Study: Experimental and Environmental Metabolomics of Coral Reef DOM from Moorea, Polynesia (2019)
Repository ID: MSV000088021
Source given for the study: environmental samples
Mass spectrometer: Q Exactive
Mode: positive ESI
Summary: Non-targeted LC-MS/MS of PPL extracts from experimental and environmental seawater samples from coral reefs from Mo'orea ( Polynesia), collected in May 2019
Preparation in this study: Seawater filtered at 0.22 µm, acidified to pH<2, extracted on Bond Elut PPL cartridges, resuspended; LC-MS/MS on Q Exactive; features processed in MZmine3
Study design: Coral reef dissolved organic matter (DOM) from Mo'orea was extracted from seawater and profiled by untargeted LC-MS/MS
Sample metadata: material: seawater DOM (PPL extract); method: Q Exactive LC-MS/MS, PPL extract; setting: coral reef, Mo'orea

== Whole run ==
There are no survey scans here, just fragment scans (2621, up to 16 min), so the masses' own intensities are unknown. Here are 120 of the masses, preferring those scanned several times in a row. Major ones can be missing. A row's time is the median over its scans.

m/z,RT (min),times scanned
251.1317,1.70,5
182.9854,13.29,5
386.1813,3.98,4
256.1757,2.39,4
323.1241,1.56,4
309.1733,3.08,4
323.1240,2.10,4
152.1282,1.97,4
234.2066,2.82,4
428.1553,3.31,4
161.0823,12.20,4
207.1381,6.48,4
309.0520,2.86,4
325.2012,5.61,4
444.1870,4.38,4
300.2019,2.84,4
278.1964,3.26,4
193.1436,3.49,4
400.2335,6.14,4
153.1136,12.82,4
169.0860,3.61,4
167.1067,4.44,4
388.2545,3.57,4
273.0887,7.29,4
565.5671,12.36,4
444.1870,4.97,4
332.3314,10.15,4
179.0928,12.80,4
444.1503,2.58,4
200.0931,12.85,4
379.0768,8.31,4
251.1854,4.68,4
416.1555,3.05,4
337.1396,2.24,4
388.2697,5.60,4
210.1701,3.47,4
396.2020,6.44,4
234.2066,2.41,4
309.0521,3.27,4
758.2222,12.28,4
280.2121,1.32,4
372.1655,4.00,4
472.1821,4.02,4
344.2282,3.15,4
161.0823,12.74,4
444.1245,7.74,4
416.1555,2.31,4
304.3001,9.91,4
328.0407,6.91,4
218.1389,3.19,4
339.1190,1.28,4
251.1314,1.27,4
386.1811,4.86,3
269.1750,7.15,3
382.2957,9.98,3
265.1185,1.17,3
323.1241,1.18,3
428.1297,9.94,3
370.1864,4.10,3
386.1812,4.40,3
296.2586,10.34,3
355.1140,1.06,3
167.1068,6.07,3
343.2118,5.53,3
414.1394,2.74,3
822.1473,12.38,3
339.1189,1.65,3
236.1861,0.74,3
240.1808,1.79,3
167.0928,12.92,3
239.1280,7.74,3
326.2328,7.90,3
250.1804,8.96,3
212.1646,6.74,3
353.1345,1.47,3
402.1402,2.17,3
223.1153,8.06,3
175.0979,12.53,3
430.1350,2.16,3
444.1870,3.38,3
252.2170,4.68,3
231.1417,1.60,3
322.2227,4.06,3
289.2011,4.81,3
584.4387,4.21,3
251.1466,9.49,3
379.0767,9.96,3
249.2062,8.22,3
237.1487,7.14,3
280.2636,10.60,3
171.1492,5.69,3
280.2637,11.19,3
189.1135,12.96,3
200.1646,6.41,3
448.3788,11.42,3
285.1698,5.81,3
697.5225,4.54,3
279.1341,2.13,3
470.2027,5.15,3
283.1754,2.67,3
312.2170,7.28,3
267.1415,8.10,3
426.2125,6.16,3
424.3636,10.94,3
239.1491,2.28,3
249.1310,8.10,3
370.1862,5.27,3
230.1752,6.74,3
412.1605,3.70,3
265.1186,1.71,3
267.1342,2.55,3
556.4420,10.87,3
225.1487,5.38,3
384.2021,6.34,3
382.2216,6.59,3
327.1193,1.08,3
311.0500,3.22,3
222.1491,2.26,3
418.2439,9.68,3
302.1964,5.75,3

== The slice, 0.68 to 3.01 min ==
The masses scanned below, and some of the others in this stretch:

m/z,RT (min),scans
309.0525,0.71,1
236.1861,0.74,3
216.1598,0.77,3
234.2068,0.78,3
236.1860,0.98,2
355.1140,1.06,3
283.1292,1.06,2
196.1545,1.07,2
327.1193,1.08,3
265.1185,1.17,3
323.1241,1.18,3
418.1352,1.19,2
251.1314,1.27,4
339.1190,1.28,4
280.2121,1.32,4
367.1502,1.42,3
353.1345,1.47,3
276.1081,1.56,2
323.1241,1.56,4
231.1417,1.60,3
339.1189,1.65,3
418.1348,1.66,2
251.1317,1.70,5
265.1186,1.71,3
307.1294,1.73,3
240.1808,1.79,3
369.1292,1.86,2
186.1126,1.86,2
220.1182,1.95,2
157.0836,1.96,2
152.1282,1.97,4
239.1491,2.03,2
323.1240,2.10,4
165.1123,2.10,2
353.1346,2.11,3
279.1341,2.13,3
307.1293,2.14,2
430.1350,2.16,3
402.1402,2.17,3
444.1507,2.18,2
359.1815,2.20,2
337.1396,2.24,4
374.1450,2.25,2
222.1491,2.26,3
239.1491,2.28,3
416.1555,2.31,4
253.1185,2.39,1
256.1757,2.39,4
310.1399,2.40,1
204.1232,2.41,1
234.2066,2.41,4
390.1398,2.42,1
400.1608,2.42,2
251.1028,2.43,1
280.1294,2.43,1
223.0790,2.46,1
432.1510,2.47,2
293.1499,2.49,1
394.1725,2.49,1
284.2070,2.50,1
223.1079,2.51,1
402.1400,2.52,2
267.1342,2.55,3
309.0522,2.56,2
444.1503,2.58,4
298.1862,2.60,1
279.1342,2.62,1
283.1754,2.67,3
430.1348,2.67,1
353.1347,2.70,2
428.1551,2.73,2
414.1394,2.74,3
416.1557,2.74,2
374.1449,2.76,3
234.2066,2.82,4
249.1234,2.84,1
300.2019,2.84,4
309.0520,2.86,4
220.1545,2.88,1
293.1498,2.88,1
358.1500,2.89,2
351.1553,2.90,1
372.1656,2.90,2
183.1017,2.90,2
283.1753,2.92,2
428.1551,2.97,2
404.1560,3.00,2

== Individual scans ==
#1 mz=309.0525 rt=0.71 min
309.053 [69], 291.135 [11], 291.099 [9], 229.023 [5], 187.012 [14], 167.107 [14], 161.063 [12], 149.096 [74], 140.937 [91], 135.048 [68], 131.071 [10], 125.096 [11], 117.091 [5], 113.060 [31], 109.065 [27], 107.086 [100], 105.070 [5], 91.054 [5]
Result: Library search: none. Formula: undetermined. Small ions: 149.096 C10H13O+, 113.060 C6H9O2+, 109.065 C7H9O+, 107.086 C8H11+, 105.070 C8H9+, 91.054 C7H7+.

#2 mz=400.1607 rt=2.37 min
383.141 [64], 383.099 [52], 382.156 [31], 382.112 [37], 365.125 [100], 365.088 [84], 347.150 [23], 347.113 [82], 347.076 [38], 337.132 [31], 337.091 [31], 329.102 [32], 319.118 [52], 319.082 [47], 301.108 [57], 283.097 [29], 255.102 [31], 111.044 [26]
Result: Likely formula C18H22O9 ([M+NH4]+, ion C18H26NO9+).
Fragment ions: 111.044 = C6H7O2+; 255.102 = C16H15O3+; 283.097 = C17H15O4+; 301.108 = C17H17O5+; 319.082 = C16H15O7+; 319.118 = C17H19O6+; 329.102 = C18H17O6+; 337.091 = C16H17O8+; 347.113 = C18H19O7+ loss of 2 H2O + NH3

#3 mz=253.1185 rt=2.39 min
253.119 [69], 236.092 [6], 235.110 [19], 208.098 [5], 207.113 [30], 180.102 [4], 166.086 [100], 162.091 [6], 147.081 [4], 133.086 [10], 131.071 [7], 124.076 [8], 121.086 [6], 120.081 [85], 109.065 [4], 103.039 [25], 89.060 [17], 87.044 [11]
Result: Likely Ser-phe, NC(CO)C(=O)NC(Cc1ccccc1)C(=O)O or a close isomer (C12H16N2O4, [M+H]+).
Fragment ions: 87.044 = C4H7O2+; 89.060 = C4H9O2+; 103.039 = C4H7O3+; 109.065 = C7H9O+; 120.081 = C8H10N+; 124.076 = C7H10NO+; 131.071 = C6H11O3+; 133.086 = C6H13O3+; 147.081 = C10H11O+; 162.091 = C10H12NO+ loss of C2H5NO3; 166.086 = C9H12NO2+ loss of C3H5NO2; 180.102 = C10H14NO2+ loss of C2H3NO2; 207.113 = C11H15N2O2+ loss of CH2O2; 208.098 = C11H14NO3+ loss of CH3NO; 236.092 = C12H14NO4+ loss of NH3; 253.119 = precursor

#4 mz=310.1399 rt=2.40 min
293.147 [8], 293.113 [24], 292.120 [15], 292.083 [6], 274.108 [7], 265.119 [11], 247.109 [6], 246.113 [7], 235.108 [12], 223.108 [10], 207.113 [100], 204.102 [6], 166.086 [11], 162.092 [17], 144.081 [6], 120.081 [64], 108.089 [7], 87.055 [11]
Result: Tentatively Ser-Phe-Gly, NC(CO)C(=O)NC(Cc1ccccc1)C(=O)NCC(=O)O or a related isomer (C14H19N3O5, [M+H]+). Likely class: Polypeptides.
Fragment ions: 87.055 = C3H7N2O+; 120.081 = C8H10N+; 144.081 = C10H10N+; 162.092 = C10H12NO+; 166.086 = C9H12NO2+; 204.102 = C12H14NO2+; 207.113 = C11H15N2O2+; 223.108 = C11H15N2O3+ loss of C3H5NO2; 235.108 = C12H15N2O3+ loss of C2H5NO2; 247.109 = C13H15N2O3+ loss of CH5NO2; 265.119 = C13H17N2O4+ loss of CH3NO; 293.113 = C14H17N2O5+ loss of NH3

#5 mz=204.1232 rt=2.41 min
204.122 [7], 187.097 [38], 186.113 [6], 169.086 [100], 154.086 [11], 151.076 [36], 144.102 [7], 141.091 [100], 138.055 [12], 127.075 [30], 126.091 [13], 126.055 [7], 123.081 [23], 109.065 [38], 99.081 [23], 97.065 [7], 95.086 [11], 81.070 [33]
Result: Ion formula C9H18NO4+; adduct and structure open.
Fragment ions: 81.070 = C6H9+; 95.086 = C7H11+; 97.065 = C6H9O+; 99.081 = C6H11O+; 109.065 = C7H9O+; 123.081 = C8H11O+; 127.075 = C7H11O2+ loss of C2H7NO2; 141.091 = C8H13O2+ loss of CH5NO2; 151.076 = C9H11O2+ loss of 2 H2O + NH3; 154.086 = C8H12NO2+; 169.086 = C9H13O3+ loss of H2O + NH3; 186.113 = C9H16NO3+ loss of H2O; 187.097 = C9H15O4+ loss of NH3; 204.122 = precursor

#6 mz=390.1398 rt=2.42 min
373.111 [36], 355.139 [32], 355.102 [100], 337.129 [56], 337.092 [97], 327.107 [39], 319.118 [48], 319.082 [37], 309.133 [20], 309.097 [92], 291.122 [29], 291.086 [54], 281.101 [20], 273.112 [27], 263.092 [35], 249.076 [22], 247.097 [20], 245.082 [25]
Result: Likely formula C16H20O10 ([M+NH4]+, ion C16H24NO10+).
Fragment ions: 247.097 = C14H15O4+; 249.076 = C13H13O5+; 263.092 = C14H15O5+; 291.086 = C15H15O6+; 309.097 = C15H17O7+; 319.082 = C16H15O7+; 327.107 = C15H19O8+ loss of CH5NO2; 337.092 = C16H17O8+ loss of 2 H2O + NH3; 355.102 = C16H19O9+ loss of H2O + NH3

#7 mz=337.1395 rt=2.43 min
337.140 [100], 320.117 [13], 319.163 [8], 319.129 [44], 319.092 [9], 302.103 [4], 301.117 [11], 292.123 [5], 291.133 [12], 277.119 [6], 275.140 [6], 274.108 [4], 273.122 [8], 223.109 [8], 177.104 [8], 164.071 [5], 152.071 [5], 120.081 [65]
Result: Ion formula C16H21N2O6+; adduct and structure open.
Fragment ions: 120.081 = C8H10N+; 152.071 = C8H10NO2+; 164.071 = C9H10NO2+; 274.108 = C15H16NO4+ loss of CH5NO2; 275.140 = C15H19N2O3+ loss of CH2O3; 277.119 = C14H17N2O4+ loss of C2H4O2; 302.103 = C16H16NO5+ loss of H2O + NH3; 319.129 = C16H19N2O5+ loss of H2O; 337.140 = precursor

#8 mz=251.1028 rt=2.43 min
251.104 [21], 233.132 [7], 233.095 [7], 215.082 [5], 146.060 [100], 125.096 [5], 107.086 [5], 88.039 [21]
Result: Likely formula C12H14N2O4 ([M+H]+, ion C12H15N2O4+).
Fragment ions: 88.039 = C3H6NO2+; 107.086 = C8H11+; 125.096 = C8H13O+; 146.060 = C9H8NO+; 215.082 = C12H11N2O2+ loss of 2 H2O; 251.104 = precursor
Chance of each structure for C12H14N2O4 [M+H]+: COC(=O)C(N)CC1(O)C(=O)Nc2ccccc21 (in silico): 10%; none of these: 90%

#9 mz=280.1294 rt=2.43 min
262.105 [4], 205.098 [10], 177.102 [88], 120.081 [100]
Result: Likely formula C13H17N3O4 ([M+H]+, ion C13H18N3O4+). Likely class: Carboxylic acids and derivatives.
Fragment ions: 120.081 = C8H10N+; 177.102 = C10H13N2O+; 205.098 = C11H13N2O2+ loss of C2H5NO2
Chance of each structure for C13H17N3O4 [M+H]+: Gly-Phe-Gly, NCC(=O)NC(Cc1ccccc1)C(=O)NCC(=O)O: 16%; Gly-Gly-Phe, NCC(=O)NCC(=O)NC(Cc1ccccc1)C(=O)O: 7%; Phe-Gly-Gly, NC(Cc1ccccc1)C(=O)NCC(=O)NCC(=O)O: 6%; none of these: 71%

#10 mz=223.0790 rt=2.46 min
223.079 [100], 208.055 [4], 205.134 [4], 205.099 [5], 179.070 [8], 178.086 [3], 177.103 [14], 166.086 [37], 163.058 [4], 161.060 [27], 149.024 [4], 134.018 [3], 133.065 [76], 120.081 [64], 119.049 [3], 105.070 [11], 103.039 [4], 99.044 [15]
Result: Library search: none. Formula: undetermined. Small ions: 105.070 C8H9+, 99.044 C5H7O2+.

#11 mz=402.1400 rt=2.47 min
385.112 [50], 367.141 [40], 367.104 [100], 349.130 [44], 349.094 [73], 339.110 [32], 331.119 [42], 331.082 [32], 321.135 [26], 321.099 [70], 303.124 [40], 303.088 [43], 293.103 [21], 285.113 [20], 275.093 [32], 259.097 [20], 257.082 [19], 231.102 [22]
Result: Likely formula C17H20O10 ([M+NH4]+, ion C17H24NO10+).

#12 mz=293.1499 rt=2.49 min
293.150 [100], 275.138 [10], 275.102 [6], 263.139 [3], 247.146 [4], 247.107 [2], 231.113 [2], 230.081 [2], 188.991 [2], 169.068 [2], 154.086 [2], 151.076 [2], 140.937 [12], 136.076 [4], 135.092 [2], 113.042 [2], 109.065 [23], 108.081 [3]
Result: Best ion formula, uncertain: C15H21N2O4+.
Fragment ions: 108.081 = C7H10N+; 109.065 = C7H9O+; 135.092 = C8H11N2+; 136.076 = C8H10NO+; 151.076 = C9H11O2+; 154.086 = C8H12NO2+; 230.081 = C13H12NO3+; 231.113 = C13H15N2O2+ loss of C2H6O2; 247.107 = C13H15N2O3+ loss of C2H6O; 263.139 = C14H19N2O3+ loss of CH2O; 293.150 = precursor

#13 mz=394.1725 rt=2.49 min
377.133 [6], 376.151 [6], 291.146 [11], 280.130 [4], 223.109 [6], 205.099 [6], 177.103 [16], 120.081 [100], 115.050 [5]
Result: Likely formula C17H23N5O6 ([M+H]+, ion C17H24N5O6+).
Fragment ions: 115.050 = C4H7N2O2+; 120.081 = C8H10N+; 177.103 = C10H13N2O+; 223.109 = C11H15N2O3+; 280.130 = C13H18N3O4+; 291.146 = C14H19N4O3+
Chance of each structure for C17H23N5O6 [M+H]+: NCC(=O)NCC(=O)NCC(=O)NC(Cc1ccccc1)C(=O)NCC(=O)O (in silico): 22%; none of these: 78%

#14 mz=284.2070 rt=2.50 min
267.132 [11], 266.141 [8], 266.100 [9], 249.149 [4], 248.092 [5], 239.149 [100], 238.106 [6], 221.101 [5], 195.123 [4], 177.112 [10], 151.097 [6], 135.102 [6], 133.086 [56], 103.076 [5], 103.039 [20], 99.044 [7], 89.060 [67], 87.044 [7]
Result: Likely formula C12H26O6 ([M+NH4]+, ion C12H30NO6+).
Fragment ions: 87.044 = C4H7O2+; 89.060 = C4H9O2+; 99.044 = C5H7O2+; 103.039 = C4H7O3+; 103.076 = C5H11O2+; 133.086 = C6H13O3+; 135.102 = C6H15O3+; 151.097 = C6H15O4+; 195.123 = C8H19O5+ loss of C4H11NO; 239.149 = C10H23O6+ loss of C2H7N
Chance of each structure for C12H26O6 [M+NH4]+: 3,6,9,12,15-Pentaoxaheptadecan-1-ol, CCOCCOCCOCCOCCOCCO: 41%; none of these: 59%

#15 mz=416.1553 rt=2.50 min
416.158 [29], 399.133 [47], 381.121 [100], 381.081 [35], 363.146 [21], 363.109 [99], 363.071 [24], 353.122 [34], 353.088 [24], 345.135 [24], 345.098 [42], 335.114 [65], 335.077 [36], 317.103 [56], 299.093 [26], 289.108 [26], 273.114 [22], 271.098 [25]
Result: Likely formula C18H22O10 ([M+NH4]+, ion C18H26NO10+).

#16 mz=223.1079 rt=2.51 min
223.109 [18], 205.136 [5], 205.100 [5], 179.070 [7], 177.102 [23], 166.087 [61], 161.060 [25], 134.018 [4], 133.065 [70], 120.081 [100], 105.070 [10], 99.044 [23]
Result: Tentatively Glycyl-phenylalanine, NCC(=O)NC(Cc1ccccc1)C(=O)O or a related isomer (C11H14N2O3, [M+H]+). Likely class: Carboxylic acids and derivatives.
Fragment ions: 99.044 = C5H7O2+; 105.070 = C8H9+; 120.081 = C8H10N+; 133.065 = C9H9O+ loss of C2H6N2O2; 161.060 = C10H9O2+ loss of CH6N2O; 166.087 = C9H12NO2+ loss of C2H3NO; 177.102 = C10H13N2O+ loss of CH2O2; 179.070 = C10H11O3+ loss of CH4N2; 223.109 = precursor
Chance of each structure for C11H14N2O3 [M+H]+: Glycyl-phenylalanine, NCC(=O)NC(Cc1ccccc1)C(=O)O: 39%; none of these: 61%

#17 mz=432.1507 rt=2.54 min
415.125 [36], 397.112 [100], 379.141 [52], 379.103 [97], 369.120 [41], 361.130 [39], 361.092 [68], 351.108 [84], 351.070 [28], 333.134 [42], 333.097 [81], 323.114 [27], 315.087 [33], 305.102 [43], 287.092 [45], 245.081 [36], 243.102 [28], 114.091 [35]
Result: Ion formula C18H26NO11+; adduct and structure open.
Fragment ions: 243.102 = C15H15O3+; 287.092 = C16H15O5+; 305.102 = C16H17O6+; 315.087 = C17H15O6+; 323.114 = C16H19O7+; 333.097 = C17H17O7+; 351.070 = C16H15O9+; 351.108 = C17H19O8+; 361.092 = C18H17O8+; 379.103 = C18H19O9+ loss of 2 H2O + NH3; 397.112 = C18H21O10+ loss of H2O + NH3

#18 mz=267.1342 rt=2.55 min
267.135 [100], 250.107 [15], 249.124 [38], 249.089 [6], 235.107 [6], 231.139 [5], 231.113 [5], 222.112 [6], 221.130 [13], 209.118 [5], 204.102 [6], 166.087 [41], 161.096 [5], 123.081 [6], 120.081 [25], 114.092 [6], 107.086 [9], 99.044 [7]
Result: Likely formula C13H18N2O4 ([M+H]+, ion C13H19N2O4+). Likely class: Carboxylic acids and derivatives.
Fragment ions: 99.044 = C5H7O2+; 107.086 = C8H11+; 114.092 = C6H12NO+; 120.081 = C8H10N+; 123.081 = C8H11O+; 161.096 = C11H13O+; 166.087 = C9H12NO2+; 204.102 = C12H14NO2+ loss of CH5NO2; 209.118 = C12H17O3+ loss of CH2N2O; 222.112 = C12H16NO3+ loss of CH3NO; 231.113 = C13H15N2O2+ loss of 2 H2O; 249.124 = C13H17N2O3+ loss of H2O; 250.107 = C13H16NO4+ loss of NH3; 267.135 = precursor

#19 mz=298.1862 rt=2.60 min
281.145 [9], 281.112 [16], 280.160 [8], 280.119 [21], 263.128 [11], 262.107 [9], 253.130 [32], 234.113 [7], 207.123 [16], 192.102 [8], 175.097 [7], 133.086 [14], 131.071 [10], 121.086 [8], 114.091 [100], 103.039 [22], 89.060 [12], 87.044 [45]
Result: Ion formula C12H28NO7+; adduct and structure open.
Fragment ions: 87.044 = C4H7O2+; 89.060 = C4H9O2+; 103.039 = C4H7O3+; 121.086 = C5H13O3+; 131.071 = C6H11O3+; 133.086 = C6H13O3+; 207.123 = C9H19O5+ loss of C3H9NO2

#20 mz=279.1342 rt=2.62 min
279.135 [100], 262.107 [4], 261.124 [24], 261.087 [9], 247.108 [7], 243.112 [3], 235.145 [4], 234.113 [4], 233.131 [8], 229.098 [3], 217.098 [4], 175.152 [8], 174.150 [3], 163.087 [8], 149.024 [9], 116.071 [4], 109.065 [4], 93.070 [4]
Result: Ion formula C14H19N2O4+; adduct and structure open.
Fragment ions: 93.070 = C7H9+; 109.065 = C7H9O+; 116.071 = C5H10NO2+; 149.024 = C8H5O3+; 163.087 = C9H11N2O+; 217.098 = C12H13N2O2+ loss of C2H6O2; 229.098 = C13H13N2O2+; 234.113 = C13H16NO3+ loss of CH3NO; 235.145 = C13H19N2O2+ loss of CO2; 243.112 = C14H15N2O2+ loss of 2 H2O; 247.108 = C13H15N2O3+ loss of CH4O; 261.124 = C14H17N2O3+ loss of H2O; 262.107 = C14H16NO4+ loss of NH3; 279.135 = precursor

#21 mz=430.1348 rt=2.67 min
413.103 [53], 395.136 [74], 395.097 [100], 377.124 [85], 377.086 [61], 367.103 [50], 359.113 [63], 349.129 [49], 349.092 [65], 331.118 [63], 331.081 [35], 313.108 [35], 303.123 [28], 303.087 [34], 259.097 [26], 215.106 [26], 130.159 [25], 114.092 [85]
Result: Ion formula C18H24NO11+; adduct and structure open.
Fragment ions: 215.106 = C14H15O2+; 259.097 = C15H15O4+; 303.087 = C16H15O6+; 303.123 = C17H19O5+; 331.081 = C17H15O7+; 349.092 = C17H17O8+; 367.103 = C17H19O9+ loss of CH5NO2; 377.086 = C18H17O9+ loss of 2 H2O + NH3; 395.097 = C18H19O10+ loss of H2O + NH3

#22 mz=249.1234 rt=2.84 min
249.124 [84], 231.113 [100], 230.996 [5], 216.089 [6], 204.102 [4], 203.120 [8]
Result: Likely formula C13H16N2O3 ([M+H]+, ion C13H17N2O3+).
Fragment ions: 204.102 = C12H14NO2+ loss of CH3NO; 231.113 = C13H15N2O2+ loss of H2O; 249.124 = precursor
Chance of each structure for C13H16N2O3 [M+H]+: CC1=C(N2CC2)C(=O)C(CCO)=C(N2CC2)C1=O: 6%; Cc1c(CO)c2c(n1C)C(=O)C=C(N(C)C)C2=O: 6%; none of these: 88%

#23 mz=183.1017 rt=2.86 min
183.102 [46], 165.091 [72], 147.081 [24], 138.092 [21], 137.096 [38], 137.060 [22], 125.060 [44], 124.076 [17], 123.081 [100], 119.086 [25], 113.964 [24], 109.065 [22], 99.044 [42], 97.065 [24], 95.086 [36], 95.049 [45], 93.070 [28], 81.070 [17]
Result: Ion formula C10H15O3+; adduct and structure open.
Fragment ions: 81.070 = C6H9+; 93.070 = C7H9+ loss of C3H6O3; 95.049 = C6H7O+ loss of C4H8O2; 95.086 = C7H11+ loss of C3H4O3; 97.065 = C6H9O+ loss of C4H6O2; 99.044 = C5H7O2+ loss of C5H8O; 109.065 = C7H9O+ loss of C3H6O2; 119.086 = C9H11+ loss of CH2O2 + H2O; 123.081 = C8H11O+ loss of C2H4O2; 125.060 = C7H9O2+ loss of C3H6O; 137.060 = C8H9O2+ loss of C2H6O; 137.096 = C9H13O+ loss of CH2O2; 147.081 = C10H11O+ loss of 2 H2O; 165.091 = C10H13O2+ loss of H2O; 183.102 = precursor

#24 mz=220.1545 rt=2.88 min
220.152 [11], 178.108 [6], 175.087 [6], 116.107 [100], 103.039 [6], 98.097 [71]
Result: Ion formula C10H22NO4+; adduct and structure open.
Fragment ions: 98.097 = C6H12N+; 103.039 = C4H7O3+; 116.107 = C6H14NO+; 178.108 = C7H16NO4+ loss of C3H6; 220.152 = precursor

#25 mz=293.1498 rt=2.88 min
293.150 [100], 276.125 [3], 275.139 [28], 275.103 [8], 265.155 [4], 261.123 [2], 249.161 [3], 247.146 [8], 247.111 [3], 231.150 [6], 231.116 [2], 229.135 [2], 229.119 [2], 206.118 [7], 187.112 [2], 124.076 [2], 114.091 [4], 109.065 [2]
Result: Ion formula C15H21N2O4+; adduct and structure open.
Fragment ions: 109.065 = C7H9O+; 114.091 = C6H12NO+; 124.076 = C7H10NO+; 187.112 = C13H15O+; 206.118 = C12H16NO2+ loss of C3H5NO2; 229.119 = C10H17N2O4+ loss of C5H4; 231.150 = C14H19N2O+ loss of CH2O3; 261.123 = C14H17N2O3+ loss of CH4O; 265.155 = C14H21N2O3+ loss of CO; 275.139 = C15H19N2O3+ loss of H2O; 293.150 = precursor

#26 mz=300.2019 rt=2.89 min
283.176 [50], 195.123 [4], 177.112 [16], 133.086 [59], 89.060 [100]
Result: Best structure, with high confidence: Hexaethylene glycol, OCCOCCOCCOCCOCCOCCO (C12H26O7, [M+NH4]+). Likely class: Organooxygen compounds.
Fragment ions: 89.060 = C4H9O2+; 133.086 = C6H13O3+; 195.123 = C8H19O5+; 283.176 = C12H27O7+ loss of NH3
Chance of each structure for C12H26O7 [M+NH4]+: Hexaethylene glycol, OCCOCCOCCOCCOCCOCCO: 95%; none of these: 5%

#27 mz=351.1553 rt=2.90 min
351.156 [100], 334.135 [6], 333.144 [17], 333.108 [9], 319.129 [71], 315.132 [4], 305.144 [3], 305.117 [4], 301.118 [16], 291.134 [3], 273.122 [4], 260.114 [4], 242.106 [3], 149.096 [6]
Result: Best ion formula, uncertain: C17H23N2O6+.
Fragment ions: 149.096 = C10H13O+; 260.114 = C11H18NO6+ loss of C6H5N; 291.134 = C15H19N2O4+ loss of C2H4O2; 301.118 = C16H17N2O4+; 319.129 = C16H19N2O5+ loss of CH4O; 333.144 = C17H21N2O5+ loss of H2O; 351.156 = precursor

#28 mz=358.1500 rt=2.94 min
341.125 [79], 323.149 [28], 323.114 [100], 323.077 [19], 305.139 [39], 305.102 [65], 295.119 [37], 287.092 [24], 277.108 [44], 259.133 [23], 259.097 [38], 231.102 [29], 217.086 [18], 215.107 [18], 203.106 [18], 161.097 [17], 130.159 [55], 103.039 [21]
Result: Ion formula C16H24NO8+; adduct and structure open.
Fragment ions: 103.039 = C4H7O3+; 161.097 = C11H13O+; 203.106 = C13H15O2+; 215.107 = C14H15O2+; 217.086 = C13H13O3+; 231.102 = C14H15O3+; 259.097 = C15H15O4+; 277.108 = C15H17O5+; 287.092 = C16H15O5+; 295.119 = C15H19O6+ loss of CH5NO2; 305.102 = C16H17O6+ loss of 2 H2O + NH3; 323.114 = C16H19O7+ loss of H2O + NH3

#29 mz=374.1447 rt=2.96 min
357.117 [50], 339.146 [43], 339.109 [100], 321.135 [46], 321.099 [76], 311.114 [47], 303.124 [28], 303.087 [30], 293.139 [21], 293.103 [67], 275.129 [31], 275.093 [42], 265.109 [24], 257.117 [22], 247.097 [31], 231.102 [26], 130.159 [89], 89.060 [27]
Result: Ion formula C16H24NO9+; adduct and structure open.
Fragment ions: 89.060 = C4H9O2+; 231.102 = C14H15O3+; 247.097 = C14H15O4+; 303.087 = C16H15O6+; 339.109 = C16H19O8+ loss of H2O + NH3

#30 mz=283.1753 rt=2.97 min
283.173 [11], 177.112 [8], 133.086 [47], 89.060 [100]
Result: Elutes with scan 26, and the two masses fit one molecule, C12H26O7, as [M+NH4]+ there and [M+H]+ here. C12H26O7, seen as [M+H]+. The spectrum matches Hexaethylene glycol, OCCOCCOCCOCCOCCOCCO (MSI level 2).
Fragment ions: 89.060 = C4H9O2+; 133.086 = C6H13O3+; 177.112 = C8H17O4+; 283.173 = precursor

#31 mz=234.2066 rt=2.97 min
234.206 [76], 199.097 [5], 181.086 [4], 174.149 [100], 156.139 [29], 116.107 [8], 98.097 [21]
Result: Ion formula C12H28NO3+; adduct and structure open.
Fragment ions: 98.097 = C6H12N+; 116.107 = C6H14NO+; 156.139 = C9H18NO+; 174.149 = C9H20NO2+ loss of C3H8O; 234.206 = precursor

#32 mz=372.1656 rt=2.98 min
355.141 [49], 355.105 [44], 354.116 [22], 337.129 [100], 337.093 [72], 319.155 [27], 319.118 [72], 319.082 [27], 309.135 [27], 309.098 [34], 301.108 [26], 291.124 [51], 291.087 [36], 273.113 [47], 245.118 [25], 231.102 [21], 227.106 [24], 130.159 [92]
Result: Ion formula C17H26NO8+; adduct and structure open.
Fragment ions: 227.106 = C15H15O2+; 231.102 = C14H15O3+; 245.118 = C15H17O3+; 273.113 = C16H17O4+; 291.087 = C15H15O6+; 291.124 = C16H19O5+; 301.108 = C17H17O5+; 319.118 = C17H19O6+ loss of 2 H2O + NH3; 337.129 = C17H21O7+ loss of H2O + NH3

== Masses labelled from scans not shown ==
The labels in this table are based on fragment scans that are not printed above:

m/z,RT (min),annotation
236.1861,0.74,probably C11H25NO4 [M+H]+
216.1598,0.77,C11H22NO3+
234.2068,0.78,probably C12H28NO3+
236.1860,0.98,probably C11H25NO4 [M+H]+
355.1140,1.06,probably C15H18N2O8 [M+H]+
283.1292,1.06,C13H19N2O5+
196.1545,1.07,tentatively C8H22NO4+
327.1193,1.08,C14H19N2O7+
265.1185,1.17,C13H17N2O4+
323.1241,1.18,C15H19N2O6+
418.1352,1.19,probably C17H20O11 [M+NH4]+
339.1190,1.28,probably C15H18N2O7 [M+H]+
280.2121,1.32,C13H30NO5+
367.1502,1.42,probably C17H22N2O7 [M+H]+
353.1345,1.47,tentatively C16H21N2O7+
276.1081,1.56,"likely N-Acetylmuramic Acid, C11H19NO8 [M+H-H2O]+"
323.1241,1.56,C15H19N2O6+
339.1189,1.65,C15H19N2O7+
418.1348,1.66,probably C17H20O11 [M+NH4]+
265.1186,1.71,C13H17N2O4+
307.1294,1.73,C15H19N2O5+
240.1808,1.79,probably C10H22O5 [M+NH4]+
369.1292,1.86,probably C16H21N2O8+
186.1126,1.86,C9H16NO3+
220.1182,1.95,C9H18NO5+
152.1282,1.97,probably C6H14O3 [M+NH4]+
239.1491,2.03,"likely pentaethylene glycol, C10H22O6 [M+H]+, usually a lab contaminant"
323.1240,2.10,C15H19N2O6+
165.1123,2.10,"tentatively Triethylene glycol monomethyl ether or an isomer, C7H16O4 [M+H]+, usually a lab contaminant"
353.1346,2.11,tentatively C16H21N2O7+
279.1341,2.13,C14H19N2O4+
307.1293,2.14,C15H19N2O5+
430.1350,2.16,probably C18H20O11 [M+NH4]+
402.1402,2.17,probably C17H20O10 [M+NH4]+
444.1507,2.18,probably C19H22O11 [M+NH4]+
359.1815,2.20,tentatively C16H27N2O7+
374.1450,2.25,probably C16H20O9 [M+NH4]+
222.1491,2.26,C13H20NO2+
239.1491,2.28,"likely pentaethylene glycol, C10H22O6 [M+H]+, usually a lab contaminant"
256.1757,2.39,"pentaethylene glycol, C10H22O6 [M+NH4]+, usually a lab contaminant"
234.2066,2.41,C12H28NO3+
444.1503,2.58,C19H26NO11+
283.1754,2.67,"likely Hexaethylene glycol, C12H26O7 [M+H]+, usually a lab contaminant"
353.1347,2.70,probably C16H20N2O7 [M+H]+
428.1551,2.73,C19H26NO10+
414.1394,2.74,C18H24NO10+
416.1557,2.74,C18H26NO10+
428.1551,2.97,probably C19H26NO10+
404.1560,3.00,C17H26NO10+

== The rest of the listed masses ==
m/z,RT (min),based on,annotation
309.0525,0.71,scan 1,no label
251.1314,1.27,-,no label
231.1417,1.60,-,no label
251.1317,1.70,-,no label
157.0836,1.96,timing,probably [M+Na]+ of the molecule that gives 152.1282 (C6H14O3)
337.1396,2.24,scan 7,C16H21N2O6+
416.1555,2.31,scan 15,probably C18H22O10 [M+NH4]+
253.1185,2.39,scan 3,"likely Ser-phe or an isomer, C12H16N2O4 [M+H]+"
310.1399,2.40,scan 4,"tentatively Ser-Phe-Gly or an isomer, C14H19N3O5 [M+H]+"
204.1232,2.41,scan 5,C9H18NO4+
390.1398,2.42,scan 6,probably C16H20O10 [M+NH4]+
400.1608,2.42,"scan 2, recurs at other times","probably C18H22O9 [M+NH4]+ (perhaps background, or a peak's tail)"
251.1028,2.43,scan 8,probably C12H14N2O4 [M+H]+
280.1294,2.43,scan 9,probably C13H17N3O4 [M+H]+
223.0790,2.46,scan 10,no label
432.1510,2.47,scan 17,C18H26NO11+
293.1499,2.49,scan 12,tentatively C15H21N2O4+
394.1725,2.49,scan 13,probably C17H23N5O6 [M+H]+
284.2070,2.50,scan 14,probably C12H26O6 [M+NH4]+
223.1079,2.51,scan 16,"tentatively Glycyl-phenylalanine or an isomer, C11H14N2O3 [M+H]+"
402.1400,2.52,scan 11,probably C17H20O10 [M+NH4]+
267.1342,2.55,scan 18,probably C13H18N2O4 [M+H]+
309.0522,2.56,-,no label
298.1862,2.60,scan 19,C12H28NO7+
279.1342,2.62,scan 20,C14H19N2O4+
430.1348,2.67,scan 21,C18H24NO11+
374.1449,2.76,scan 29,C16H24NO9+
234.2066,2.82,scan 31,C12H28NO3+
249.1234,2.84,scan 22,probably C13H16N2O3 [M+H]+
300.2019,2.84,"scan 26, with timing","probably [M+NH4]+ of the molecule that gives 283.1753 (putatively Hexaethylene glycol), usually a lab contaminant"
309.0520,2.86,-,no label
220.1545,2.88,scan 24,C10H22NO4+
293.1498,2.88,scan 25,C15H21N2O4+
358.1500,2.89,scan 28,C16H24NO8+
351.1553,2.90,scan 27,tentatively C17H23N2O6+
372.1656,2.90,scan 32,C17H26NO8+
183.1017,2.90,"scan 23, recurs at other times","C10H15O3+ (perhaps background, or a peak's tail)"
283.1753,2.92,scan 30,"putatively Hexaethylene glycol, C12H26O7 [M+H]+, usually a lab contaminant"

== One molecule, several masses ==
- At 1.97 min, 2 masses probably come from one molecule, C6H14O3: 152.1282 [M+NH4]+ and 157.0836 [M+Na]+.
- At 2.92 min, 2 masses probably come from one molecule, putatively Hexaethylene glycol (C12H26O7), usually a lab contaminant: 283.1753 [M+H]+ and 300.2019 [M+NH4]+.